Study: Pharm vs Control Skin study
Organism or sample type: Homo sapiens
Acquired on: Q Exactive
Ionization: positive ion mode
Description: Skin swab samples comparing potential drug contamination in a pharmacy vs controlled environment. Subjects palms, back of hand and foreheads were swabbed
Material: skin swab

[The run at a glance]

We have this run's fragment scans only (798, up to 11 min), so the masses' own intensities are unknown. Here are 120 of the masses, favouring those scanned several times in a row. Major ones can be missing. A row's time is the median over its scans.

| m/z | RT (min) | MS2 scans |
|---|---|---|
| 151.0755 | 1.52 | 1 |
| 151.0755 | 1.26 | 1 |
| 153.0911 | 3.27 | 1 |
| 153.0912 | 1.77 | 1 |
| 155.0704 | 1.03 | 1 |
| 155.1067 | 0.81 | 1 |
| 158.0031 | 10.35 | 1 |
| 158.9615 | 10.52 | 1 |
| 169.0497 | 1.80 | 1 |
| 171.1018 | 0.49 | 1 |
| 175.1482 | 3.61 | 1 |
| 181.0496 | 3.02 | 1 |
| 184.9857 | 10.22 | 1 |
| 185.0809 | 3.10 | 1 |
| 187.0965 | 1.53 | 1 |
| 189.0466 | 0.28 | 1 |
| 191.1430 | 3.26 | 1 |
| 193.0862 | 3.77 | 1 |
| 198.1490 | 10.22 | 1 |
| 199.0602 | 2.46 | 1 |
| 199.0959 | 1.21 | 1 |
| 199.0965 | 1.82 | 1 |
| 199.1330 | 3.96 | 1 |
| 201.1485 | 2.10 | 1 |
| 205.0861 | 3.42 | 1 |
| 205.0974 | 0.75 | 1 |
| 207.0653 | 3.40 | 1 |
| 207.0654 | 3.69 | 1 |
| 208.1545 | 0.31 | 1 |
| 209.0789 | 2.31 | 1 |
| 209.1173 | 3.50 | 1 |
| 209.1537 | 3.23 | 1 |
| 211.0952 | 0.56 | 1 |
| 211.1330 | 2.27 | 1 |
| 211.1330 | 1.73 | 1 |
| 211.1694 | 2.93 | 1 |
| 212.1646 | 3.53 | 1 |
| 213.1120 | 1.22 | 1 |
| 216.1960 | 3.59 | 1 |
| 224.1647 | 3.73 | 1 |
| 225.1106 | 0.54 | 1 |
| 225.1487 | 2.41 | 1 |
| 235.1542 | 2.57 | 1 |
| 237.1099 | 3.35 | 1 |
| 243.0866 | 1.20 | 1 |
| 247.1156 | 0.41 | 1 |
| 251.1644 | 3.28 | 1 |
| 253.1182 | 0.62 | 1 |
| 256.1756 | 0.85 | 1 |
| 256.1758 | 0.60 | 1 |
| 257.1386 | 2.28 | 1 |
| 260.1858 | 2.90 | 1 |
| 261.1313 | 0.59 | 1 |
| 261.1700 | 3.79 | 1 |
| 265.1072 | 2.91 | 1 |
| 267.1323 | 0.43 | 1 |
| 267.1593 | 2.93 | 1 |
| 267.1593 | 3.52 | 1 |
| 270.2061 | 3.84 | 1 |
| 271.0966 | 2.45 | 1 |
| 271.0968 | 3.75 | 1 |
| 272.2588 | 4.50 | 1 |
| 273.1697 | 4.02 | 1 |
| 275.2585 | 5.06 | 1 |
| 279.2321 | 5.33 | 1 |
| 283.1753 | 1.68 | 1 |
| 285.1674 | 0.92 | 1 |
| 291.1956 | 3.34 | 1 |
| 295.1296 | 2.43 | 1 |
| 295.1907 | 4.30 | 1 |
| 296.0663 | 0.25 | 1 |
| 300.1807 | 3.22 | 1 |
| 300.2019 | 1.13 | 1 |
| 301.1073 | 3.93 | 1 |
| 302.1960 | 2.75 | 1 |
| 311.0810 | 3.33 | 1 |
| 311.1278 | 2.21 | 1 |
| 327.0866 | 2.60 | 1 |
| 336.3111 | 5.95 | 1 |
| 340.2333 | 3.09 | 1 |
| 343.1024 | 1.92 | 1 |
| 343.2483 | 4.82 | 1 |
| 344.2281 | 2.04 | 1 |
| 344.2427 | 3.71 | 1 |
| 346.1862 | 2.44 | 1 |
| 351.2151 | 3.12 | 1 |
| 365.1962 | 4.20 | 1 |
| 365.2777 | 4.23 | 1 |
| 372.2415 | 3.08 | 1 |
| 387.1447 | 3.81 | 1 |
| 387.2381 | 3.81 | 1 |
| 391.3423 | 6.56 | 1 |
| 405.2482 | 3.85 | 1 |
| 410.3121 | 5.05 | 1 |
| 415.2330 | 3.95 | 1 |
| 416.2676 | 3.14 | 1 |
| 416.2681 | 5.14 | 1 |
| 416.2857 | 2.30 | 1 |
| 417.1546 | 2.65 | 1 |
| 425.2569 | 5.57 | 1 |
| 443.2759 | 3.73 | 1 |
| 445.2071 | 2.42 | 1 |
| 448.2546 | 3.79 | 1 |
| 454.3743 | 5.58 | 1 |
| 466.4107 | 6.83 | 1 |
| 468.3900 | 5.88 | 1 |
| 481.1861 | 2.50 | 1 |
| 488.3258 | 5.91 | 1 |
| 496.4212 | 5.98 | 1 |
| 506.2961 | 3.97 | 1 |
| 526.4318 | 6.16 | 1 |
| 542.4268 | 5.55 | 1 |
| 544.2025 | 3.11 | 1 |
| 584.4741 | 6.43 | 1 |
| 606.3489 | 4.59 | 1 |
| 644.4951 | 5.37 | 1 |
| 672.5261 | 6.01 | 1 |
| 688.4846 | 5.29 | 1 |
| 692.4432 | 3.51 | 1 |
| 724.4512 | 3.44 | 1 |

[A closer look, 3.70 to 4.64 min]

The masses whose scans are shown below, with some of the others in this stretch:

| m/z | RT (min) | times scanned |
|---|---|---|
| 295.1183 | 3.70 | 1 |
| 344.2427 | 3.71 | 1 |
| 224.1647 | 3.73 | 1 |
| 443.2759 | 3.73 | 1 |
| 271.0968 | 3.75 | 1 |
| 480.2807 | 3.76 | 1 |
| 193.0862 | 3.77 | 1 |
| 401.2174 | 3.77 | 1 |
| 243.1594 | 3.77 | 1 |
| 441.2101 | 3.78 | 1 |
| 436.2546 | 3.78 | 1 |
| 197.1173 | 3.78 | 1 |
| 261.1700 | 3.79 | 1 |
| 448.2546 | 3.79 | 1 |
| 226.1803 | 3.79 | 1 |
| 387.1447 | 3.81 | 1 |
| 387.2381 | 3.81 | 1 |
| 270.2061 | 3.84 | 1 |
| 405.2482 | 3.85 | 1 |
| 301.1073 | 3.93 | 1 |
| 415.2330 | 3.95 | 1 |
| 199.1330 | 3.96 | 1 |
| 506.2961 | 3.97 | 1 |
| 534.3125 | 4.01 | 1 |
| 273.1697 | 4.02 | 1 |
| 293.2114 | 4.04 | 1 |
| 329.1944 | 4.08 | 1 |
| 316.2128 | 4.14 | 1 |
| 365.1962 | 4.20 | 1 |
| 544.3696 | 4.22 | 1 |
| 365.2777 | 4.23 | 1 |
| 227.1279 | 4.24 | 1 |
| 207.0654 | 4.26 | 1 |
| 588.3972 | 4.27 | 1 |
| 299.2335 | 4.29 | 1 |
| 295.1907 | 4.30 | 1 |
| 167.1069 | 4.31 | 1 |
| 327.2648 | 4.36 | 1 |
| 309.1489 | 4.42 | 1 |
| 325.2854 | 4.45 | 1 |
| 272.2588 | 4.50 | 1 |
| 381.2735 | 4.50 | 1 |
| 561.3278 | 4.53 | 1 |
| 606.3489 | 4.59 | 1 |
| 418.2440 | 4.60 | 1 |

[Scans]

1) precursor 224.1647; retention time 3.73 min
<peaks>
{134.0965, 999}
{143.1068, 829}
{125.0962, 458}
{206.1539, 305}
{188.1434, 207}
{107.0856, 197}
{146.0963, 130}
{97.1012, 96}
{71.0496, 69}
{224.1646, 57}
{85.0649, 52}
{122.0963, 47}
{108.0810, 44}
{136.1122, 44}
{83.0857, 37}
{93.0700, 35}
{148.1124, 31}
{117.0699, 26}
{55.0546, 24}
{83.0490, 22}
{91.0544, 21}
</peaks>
The ion is C13H22NO2+. Estimated probability 1.00.
Peaks: 224.1646 precursor | 206.1539 C13H20NO+ (loss of H2O) | 188.1434 C13H18N+ (loss of 2 H2O) | 146.0963 C10H12N+ | 143.1068 C8H15O2+ (loss of C5H7N) | 136.1122 C9H14N+ (loss of C4H8O2) | 134.0965 C9H12N+ (loss of C4H10O2) | 125.0962 C8H13O+ (loss of C5H9NO) | 122.0963 C8H12N+ (loss of C5H10O2) | 108.0810 C7H10N+ (loss of C6H12O2) | 107.0856 C8H11+ (loss of C5H11NO2) | 97.1012 C7H13+ (loss of C6H9NO2) | 85.0649 C5H9O+ (loss of C8H13NO) | 71.0496 C4H7O+ (loss of C9H15NO)

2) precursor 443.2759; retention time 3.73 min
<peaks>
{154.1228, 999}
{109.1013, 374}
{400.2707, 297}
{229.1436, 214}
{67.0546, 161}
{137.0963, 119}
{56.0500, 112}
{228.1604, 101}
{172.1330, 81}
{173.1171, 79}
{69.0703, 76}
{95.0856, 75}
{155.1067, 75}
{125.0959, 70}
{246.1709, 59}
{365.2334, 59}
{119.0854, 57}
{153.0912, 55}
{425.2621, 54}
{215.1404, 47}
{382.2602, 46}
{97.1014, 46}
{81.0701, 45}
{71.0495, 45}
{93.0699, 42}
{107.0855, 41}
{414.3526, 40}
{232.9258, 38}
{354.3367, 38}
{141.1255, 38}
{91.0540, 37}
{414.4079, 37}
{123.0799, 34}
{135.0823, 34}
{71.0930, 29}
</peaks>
C22H39N2O7+; most likely C22H38N2O7 as [M+H]+. No structure assigned. Estimated probability 0.92.
Peaks: 400.2707 C21H38NO6+ (loss of HNCO) | 382.2602 C21H36NO5+ (loss of CH3NO2) | 365.2334 C21H33O5+ (loss of CH6N2O2) | 246.1709 C12H24NO4+ (loss of C10H15NO3) | 229.1436 C12H21O4+ | 228.1604 C12H22NO3+ | 173.1171 C9H17O3+ | 172.1330 C9H18NO2+ | 155.1067 C9H15O2+ | 154.1228 C9H16NO+ | 153.0912 C9H13O2+ | 137.0963 C9H13O+ | 125.0959 C8H13O+ | 119.0854 C9H11+ | 109.1013 C8H13+ | 107.0855 C8H11+ | 97.1014 C7H13+ | 95.0856 C7H11+ | 93.0699 C7H9+ | 81.0701 C6H9+ | 71.0495 C4H7O+ | 69.0703 C5H9+ | 67.0546 C5H7+ | 56.0500 C3H6N+

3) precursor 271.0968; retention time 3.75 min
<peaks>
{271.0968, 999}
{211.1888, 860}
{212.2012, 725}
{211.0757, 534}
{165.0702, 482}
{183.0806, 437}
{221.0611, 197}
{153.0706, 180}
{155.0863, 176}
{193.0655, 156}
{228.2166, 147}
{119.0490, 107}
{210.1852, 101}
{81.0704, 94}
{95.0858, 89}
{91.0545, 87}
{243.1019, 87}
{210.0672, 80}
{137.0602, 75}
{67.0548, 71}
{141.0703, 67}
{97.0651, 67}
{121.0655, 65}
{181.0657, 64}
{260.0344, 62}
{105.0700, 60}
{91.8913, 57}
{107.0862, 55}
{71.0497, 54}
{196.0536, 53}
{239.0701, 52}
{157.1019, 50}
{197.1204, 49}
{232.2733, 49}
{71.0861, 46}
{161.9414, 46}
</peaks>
The ion is C16H15O4+. Estimated probability 0.99.
Peaks: 271.0968 precursor | 243.1019 C15H15O3+ (loss of CO) | 239.0701 C15H11O3+ (loss of CH4O) | 211.0757 C14H11O2+ (loss of C2H4O2) | 193.0655 C14H9O+ (loss of C2H6O3) | 183.0806 C13H11O+ (loss of C3H4O3) | 181.0657 C13H9O+ (loss of C3H6O3) | 165.0702 C13H9+ (loss of C3H6O4) | 157.1019 C12H13+ (loss of C4H2O4) | 155.0863 C12H11+ (loss of C4H4O4) | 153.0706 C12H9+ (loss of C4H6O4) | 141.0703 C11H9+ (loss of C5H6O4) | 137.0602 C8H9O2+ (loss of C8H6O2) | 121.0655 C8H9O+ (loss of C8H6O3) | 119.0490 C8H7O+ (loss of C8H8O3) | 107.0862 C8H11+ (loss of C8H4O4) | 105.0700 C8H9+ (loss of C8H6O4) | 97.0651 C6H9O+ (loss of C10H6O3) | 91.0545 C7H7+ (loss of C9H8O4) | 81.0704 C6H9+ (loss of C10H6O4) | 71.0497 C4H7O+ | 67.0548 C5H7+

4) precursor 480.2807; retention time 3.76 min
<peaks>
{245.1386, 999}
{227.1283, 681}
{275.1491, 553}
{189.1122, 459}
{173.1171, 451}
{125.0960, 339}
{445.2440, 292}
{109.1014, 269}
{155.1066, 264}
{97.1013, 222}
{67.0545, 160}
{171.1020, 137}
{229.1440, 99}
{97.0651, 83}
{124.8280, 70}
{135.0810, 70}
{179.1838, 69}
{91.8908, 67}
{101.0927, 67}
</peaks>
Ion formula probably C22H42NO10+.
Peaks: 445.2440 C22H37O9+ (loss of H2O + NH3) | 275.1491 C13H23O6+ | 245.1386 C12H21O5+ | 229.1440 C12H21O4+ | 227.1283 C12H19O4+ | 189.1122 C9H17O4+ | 173.1171 C9H17O3+ | 171.1020 C9H15O3+ | 155.1066 C9H15O2+ | 135.0810 C9H11O+ | 125.0960 C8H13O+ | 109.1014 C8H13+ | 97.1013 C7H13+ | 97.0651 C6H9O+ | 67.0545 C5H7+

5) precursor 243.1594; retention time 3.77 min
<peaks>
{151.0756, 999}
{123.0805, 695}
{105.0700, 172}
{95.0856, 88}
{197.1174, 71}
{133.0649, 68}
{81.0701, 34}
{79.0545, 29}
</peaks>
C13H23O4+; most likely C13H22O4 as [M+H]+. No structure assigned. Much of the strong signal is not assigned to this ion.

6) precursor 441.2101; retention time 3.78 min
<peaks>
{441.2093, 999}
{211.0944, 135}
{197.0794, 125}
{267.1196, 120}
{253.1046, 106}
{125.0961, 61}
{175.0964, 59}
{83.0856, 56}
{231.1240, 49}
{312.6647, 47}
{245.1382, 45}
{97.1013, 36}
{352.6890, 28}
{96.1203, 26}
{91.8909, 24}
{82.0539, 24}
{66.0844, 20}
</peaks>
Ion formula probably C20H34NaO9+.
Peaks: 441.2093 precursor | 253.1046 C11H18NaO5+ (loss of C9H16O4) | 245.1382 C12H21O5+ (loss of C8H13NaO4) | 231.1240 C11H19O5+ | 211.0944 C9H16NaO4+ | 197.0794 C8H14NaO4+ | 175.0964 C8H15O4+ | 125.0961 C8H13O+ | 97.1013 C7H13+ | 83.0856 C6H11+

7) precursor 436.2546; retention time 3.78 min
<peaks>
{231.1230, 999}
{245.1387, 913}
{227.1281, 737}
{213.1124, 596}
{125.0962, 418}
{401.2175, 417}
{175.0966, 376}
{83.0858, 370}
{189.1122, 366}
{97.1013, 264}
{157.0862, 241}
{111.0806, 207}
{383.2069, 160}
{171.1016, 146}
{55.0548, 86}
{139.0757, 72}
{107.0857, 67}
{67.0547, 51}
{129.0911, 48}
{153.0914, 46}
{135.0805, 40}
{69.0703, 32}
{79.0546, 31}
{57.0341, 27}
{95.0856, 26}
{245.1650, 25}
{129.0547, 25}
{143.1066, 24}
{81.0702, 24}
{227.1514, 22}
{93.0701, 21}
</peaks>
Ion formula probably C20H38NO9+.
Peaks: 401.2175 C20H33O8+ (loss of H2O + NH3) | 383.2069 C20H31O7+ (loss of 2 H2O + NH3) | 245.1387 C12H21O5+ (loss of C8H17NO4) | 231.1230 C11H19O5+ | 227.1281 C12H19O4+ | 213.1124 C11H17O4+ | 189.1122 C9H17O4+ | 175.0966 C8H15O4+ | 171.1016 C9H15O3+ | 157.0862 C8H13O3+ | 153.0914 C9H13O2+ | 139.0757 C8H11O2+ | 135.0805 C9H11O+ | 129.0911 C7H13O2+ | 125.0962 C8H13O+ | 111.0806 C7H11O+ | 107.0857 C8H11+ | 97.1013 C7H13+ | 83.0858 C6H11+ | 67.0547 C5H7+ | 55.0548 C4H7+

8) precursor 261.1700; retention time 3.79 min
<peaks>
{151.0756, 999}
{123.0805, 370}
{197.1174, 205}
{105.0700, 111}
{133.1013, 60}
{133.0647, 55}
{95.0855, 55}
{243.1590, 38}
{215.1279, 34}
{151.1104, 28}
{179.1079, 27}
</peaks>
C13H25O5+; most likely C13H24O5 as [M+H]+. No structure assigned. Much of the strong signal is not assigned to this ion.

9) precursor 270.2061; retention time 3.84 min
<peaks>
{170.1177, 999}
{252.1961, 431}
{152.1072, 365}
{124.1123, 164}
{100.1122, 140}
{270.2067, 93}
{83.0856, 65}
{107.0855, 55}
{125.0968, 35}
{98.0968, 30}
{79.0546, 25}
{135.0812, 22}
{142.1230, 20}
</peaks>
C15H28NO3+; most likely C15H27NO3 as [M+H]+. No structure assigned. Estimated probability 0.98.
Peaks: 270.2067 precursor | 252.1961 C15H26NO2+ (loss of H2O) | 170.1177 C9H16NO2+ (loss of C6H12O) | 152.1072 C9H14NO+ (loss of C6H14O2) | 124.1123 C8H14N+ (loss of C7H14O3) | 107.0855 C8H11+ (loss of C7H17NO3) | 100.1122 C6H14N+ (loss of C9H14O3) | 83.0856 C6H11+ (loss of C9H17NO3)

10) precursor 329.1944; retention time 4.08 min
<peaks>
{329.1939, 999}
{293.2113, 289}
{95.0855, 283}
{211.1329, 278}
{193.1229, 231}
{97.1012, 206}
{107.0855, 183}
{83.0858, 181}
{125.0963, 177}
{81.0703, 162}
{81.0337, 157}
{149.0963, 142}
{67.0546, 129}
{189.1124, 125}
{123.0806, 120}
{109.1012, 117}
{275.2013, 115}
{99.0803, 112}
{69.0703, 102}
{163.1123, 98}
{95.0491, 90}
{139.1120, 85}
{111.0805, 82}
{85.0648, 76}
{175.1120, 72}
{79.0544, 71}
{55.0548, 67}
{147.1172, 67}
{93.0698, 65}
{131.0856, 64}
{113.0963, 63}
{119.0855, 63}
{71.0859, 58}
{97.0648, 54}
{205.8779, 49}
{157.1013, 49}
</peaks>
Low-mass fragments fit 163.1123 C11H15O+, 157.1013 C12H13+, 149.0963 C10H13O+, 147.1172 C11H15+, 139.1120 C9H15O+, 131.0856 C10H11+, 125.0963 C8H13O+, 123.0806 C8H11O+, 119.0855 C9H11+, 113.0963 C7H13O+, 111.0805 C7H11O+, 109.1012 C8H13+, 107.0855 C8H11+, 99.0803 C6H11O+, 97.1012 C7H13+, 97.0648 C6H9O+, 95.0855 C7H11+, 95.0491 C6H7O+, 93.0698 C7H9+, 85.0648 C5H9O+, 83.0858 C6H11+, 81.0703 C6H9+, 81.0337 C5H5O+, 79.0544 C6H7+, 71.0859 C5H11+, 69.0703 C5H9+, 67.0546 C5H7+, 55.0548 C4H7+.

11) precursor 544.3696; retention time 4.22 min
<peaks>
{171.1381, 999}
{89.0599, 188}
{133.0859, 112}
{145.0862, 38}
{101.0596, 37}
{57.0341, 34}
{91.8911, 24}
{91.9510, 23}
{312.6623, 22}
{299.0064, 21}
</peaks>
C25H54NO11+; most likely C25H50O11 as [M+NH4]+. No structure assigned. Estimated probability 0.99. Class: Glycerolipids.
Chance of each structure for C25H50O11 [M+NH4]+: 0.14 CCCCCCCC(=O)OCCOCCOCCOCC(O)COCCOCCOCCOCCO (in silico) | 0.04 CCCCCCCC(=O)OCCOCC(O)COCCOCCOCCOCCOCCOCCO (in silico) | 0.03 CCCCCCCC(=O)OCCOCCOCCOCCOCC(O)COCCOCCOCCO (in silico) | 0.79 not listed
Peaks: 171.1381 C10H19O2+ | 133.0859 C6H13O3+ | 89.0599 C4H9O2+

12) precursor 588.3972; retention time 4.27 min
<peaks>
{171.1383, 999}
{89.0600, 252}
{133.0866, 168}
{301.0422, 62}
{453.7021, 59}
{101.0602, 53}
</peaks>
C27H58NO12+; most likely C27H54O12 as [M+NH4]+. No structure assigned. Estimated probability 0.99. Class: Glycerolipids.
Chance of each structure for C27H54O12 [M+NH4]+: 0.48 CCCCCCCC(=O)OCCOCCOCCOCCOCC(O)COCCOCCOCCOCCO | 0.08 CCCCCCCC(=O)OCCOCCOCCOCCOCCOCCOCCOCCOCC(O)CO | 0.44 not listed
Peaks: 171.1383 C10H19O2+ | 133.0866 C6H13O3+ | 101.0602 C5H9O2+ | 89.0600 C4H9O2+

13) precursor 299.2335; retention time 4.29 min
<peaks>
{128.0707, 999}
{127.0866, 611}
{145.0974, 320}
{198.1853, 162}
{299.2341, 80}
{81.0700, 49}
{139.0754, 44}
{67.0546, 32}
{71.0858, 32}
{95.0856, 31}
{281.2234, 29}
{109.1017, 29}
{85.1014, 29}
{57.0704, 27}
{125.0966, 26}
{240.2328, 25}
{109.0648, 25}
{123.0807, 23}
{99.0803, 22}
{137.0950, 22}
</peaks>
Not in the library, but it fragments like Gln-C10:0 (CCCCCCCCCC(=O)NC(CCC(N)=O)C(=O)O) offset by -1.9793 = +CH2 -O. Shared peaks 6, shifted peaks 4. Ion C16H31N2O3+, neutral C16H30N2O3. The scaffold is a hypothesis.
Peaks: 299.2341 precursor | 281.2234 C16H29N2O2+ (loss of H2O) | 145.0974 C6H13N2O2+ (loss of C10H18O) | 128.0707 C6H10NO2+ (loss of C10H21NO) | 127.0866 C6H11N2O+ (loss of C10H20O2) | 95.0856 C7H11+ | 85.1014 C6H13+ | 81.0700 C6H9+ | 71.0858 C5H11+ | 67.0546 C5H7+ | 57.0704 C4H9+

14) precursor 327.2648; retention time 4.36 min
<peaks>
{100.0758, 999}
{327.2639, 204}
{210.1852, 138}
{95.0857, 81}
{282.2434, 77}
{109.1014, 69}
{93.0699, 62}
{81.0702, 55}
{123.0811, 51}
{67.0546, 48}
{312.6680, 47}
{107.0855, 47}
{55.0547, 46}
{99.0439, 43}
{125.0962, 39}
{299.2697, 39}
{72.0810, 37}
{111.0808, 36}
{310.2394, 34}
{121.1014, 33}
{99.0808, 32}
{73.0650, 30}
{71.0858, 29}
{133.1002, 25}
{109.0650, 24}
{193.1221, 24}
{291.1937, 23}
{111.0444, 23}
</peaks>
The ion is C18H35N2O3+. Estimated probability 0.94.
Peaks: 327.2639 precursor | 282.2434 C17H32NO2+ (loss of CH3NO) | 210.1852 C13H24NO+ (loss of C5H11NO2) | 123.0811 C8H11O+ | 109.1014 C8H13+ | 107.0855 C8H11+ | 100.0758 C5H10NO+ | 99.0439 C5H7O2+ | 95.0857 C7H11+ | 93.0699 C7H9+ | 81.0702 C6H9+ | 67.0546 C5H7+ | 55.0547 C4H7+

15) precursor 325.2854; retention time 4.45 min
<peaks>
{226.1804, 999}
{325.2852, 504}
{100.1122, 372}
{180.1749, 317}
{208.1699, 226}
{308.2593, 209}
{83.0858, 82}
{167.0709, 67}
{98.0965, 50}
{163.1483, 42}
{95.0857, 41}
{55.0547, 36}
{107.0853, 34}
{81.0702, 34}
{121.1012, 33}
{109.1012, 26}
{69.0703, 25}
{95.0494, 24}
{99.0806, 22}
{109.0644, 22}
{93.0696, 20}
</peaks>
The ion is C19H37N2O2+. Estimated probability 0.98.
Peaks: 325.2852 precursor | 308.2593 C19H34NO2+ (loss of NH3) | 226.1804 C13H24NO2+ (loss of C6H13N) | 208.1699 C13H22NO+ (loss of C6H15NO) | 180.1749 C12H22N+ (loss of C7H15NO2) | 163.1483 C12H19+ (loss of C7H18N2O2) | 100.1122 C6H14N+ | 98.0965 C6H12N+ | 95.0857 C7H11+ | 83.0858 C6H11+

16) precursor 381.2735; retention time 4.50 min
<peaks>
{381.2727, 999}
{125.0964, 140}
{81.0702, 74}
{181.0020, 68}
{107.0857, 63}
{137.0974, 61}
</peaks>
Ion formula probably C19H38N2NaO4+. Another ion of the same compound would help confirm this. Estimated probability 0.70.
Peaks: 381.2727 precursor | 125.0964 C8H13O+ | 107.0857 C8H11+ | 81.0702 C6H9+

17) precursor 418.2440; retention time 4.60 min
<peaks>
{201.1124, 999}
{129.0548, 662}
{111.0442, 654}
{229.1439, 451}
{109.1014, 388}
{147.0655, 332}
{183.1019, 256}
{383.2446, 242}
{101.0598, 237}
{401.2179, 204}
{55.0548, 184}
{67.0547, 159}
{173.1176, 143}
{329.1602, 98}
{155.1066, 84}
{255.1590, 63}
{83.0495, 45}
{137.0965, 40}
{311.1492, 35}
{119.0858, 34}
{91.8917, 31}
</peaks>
The ion is C20H36NO8+. Another ion of the same compound would help confirm this. Estimated probability 0.94.
Peaks: 401.2179 C20H33O8+ (loss of NH3) | 329.1602 C16H25O7+ (loss of C4H11NO) | 255.1590 C14H23O4+ (loss of C6H13NO4) | 229.1439 C12H21O4+ (loss of C8H15NO4) | 201.1124 C10H17O4+ | 183.1019 C10H15O3+ | 173.1176 C9H17O3+ | 155.1066 C9H15O2+ | 147.0655 C6H11O4+ | 137.0965 C9H13O+ | 129.0548 C6H9O3+ | 111.0442 C6H7O2+ | 109.1014 C8H13+ | 101.0598 C5H9O2+ | 83.0495 C5H7O+ | 67.0547 C5H7+ | 55.0548 C4H7+

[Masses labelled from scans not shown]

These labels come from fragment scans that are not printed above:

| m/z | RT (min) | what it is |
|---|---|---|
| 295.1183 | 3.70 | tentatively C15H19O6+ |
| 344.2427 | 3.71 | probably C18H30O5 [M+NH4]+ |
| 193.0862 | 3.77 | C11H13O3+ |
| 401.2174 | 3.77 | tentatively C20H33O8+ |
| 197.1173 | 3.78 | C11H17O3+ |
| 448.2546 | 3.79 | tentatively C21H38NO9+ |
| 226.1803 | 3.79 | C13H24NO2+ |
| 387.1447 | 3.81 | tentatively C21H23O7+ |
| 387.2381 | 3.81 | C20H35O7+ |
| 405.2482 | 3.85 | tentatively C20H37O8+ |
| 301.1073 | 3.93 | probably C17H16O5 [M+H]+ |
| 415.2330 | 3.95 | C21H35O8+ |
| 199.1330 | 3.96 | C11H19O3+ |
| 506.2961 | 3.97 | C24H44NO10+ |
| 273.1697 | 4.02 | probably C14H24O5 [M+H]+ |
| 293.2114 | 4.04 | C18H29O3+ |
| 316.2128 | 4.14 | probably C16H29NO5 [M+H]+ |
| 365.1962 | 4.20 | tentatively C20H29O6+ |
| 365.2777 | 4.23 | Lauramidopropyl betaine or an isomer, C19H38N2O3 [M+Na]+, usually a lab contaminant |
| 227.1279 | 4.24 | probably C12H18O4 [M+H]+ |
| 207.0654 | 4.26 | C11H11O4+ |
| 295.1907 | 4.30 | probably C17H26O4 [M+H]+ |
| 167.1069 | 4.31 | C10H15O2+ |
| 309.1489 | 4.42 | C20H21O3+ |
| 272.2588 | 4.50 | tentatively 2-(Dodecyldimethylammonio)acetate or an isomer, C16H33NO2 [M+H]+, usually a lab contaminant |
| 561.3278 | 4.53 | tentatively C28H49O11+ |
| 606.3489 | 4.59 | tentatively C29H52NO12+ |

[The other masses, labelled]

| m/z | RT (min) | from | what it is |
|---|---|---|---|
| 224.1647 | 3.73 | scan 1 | C13H22NO2+ |
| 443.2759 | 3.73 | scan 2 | probably C22H38N2O7 [M+H]+ |
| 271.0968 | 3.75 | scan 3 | C16H15O4+ |
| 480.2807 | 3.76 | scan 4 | tentatively C22H42NO10+ |
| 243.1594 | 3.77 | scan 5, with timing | probably [M+H-H2O]+ of the molecule that gives 261.1700 (C13H24O5) |
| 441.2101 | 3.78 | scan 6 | tentatively C20H34NaO9+ |
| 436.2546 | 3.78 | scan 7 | tentatively C20H38NO9+ |
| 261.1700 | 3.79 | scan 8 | probably C13H24O5 [M+H]+ (the spectrum may be mixed) |
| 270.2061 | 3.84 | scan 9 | probably C15H27NO3 [M+H]+ |
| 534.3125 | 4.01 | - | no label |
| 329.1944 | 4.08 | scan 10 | no label |
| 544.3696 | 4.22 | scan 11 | probably C25H50O11 [M+NH4]+ |
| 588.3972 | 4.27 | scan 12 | probably C27H54O12 [M+NH4]+ |
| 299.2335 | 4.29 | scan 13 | C16H31N2O3+ |
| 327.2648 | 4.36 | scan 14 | C18H35N2O3+ |
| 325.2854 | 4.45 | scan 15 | C19H37N2O2+ |
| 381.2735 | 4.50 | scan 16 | tentatively C19H38N2NaO4+ |
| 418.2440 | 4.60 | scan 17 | probably C20H36NO8+ |

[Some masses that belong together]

- At 3.79 min, 2 masses probably come from one molecule, C13H24O5: 261.1700 [M+H]+ and 243.1594 [M+H-H2O]+.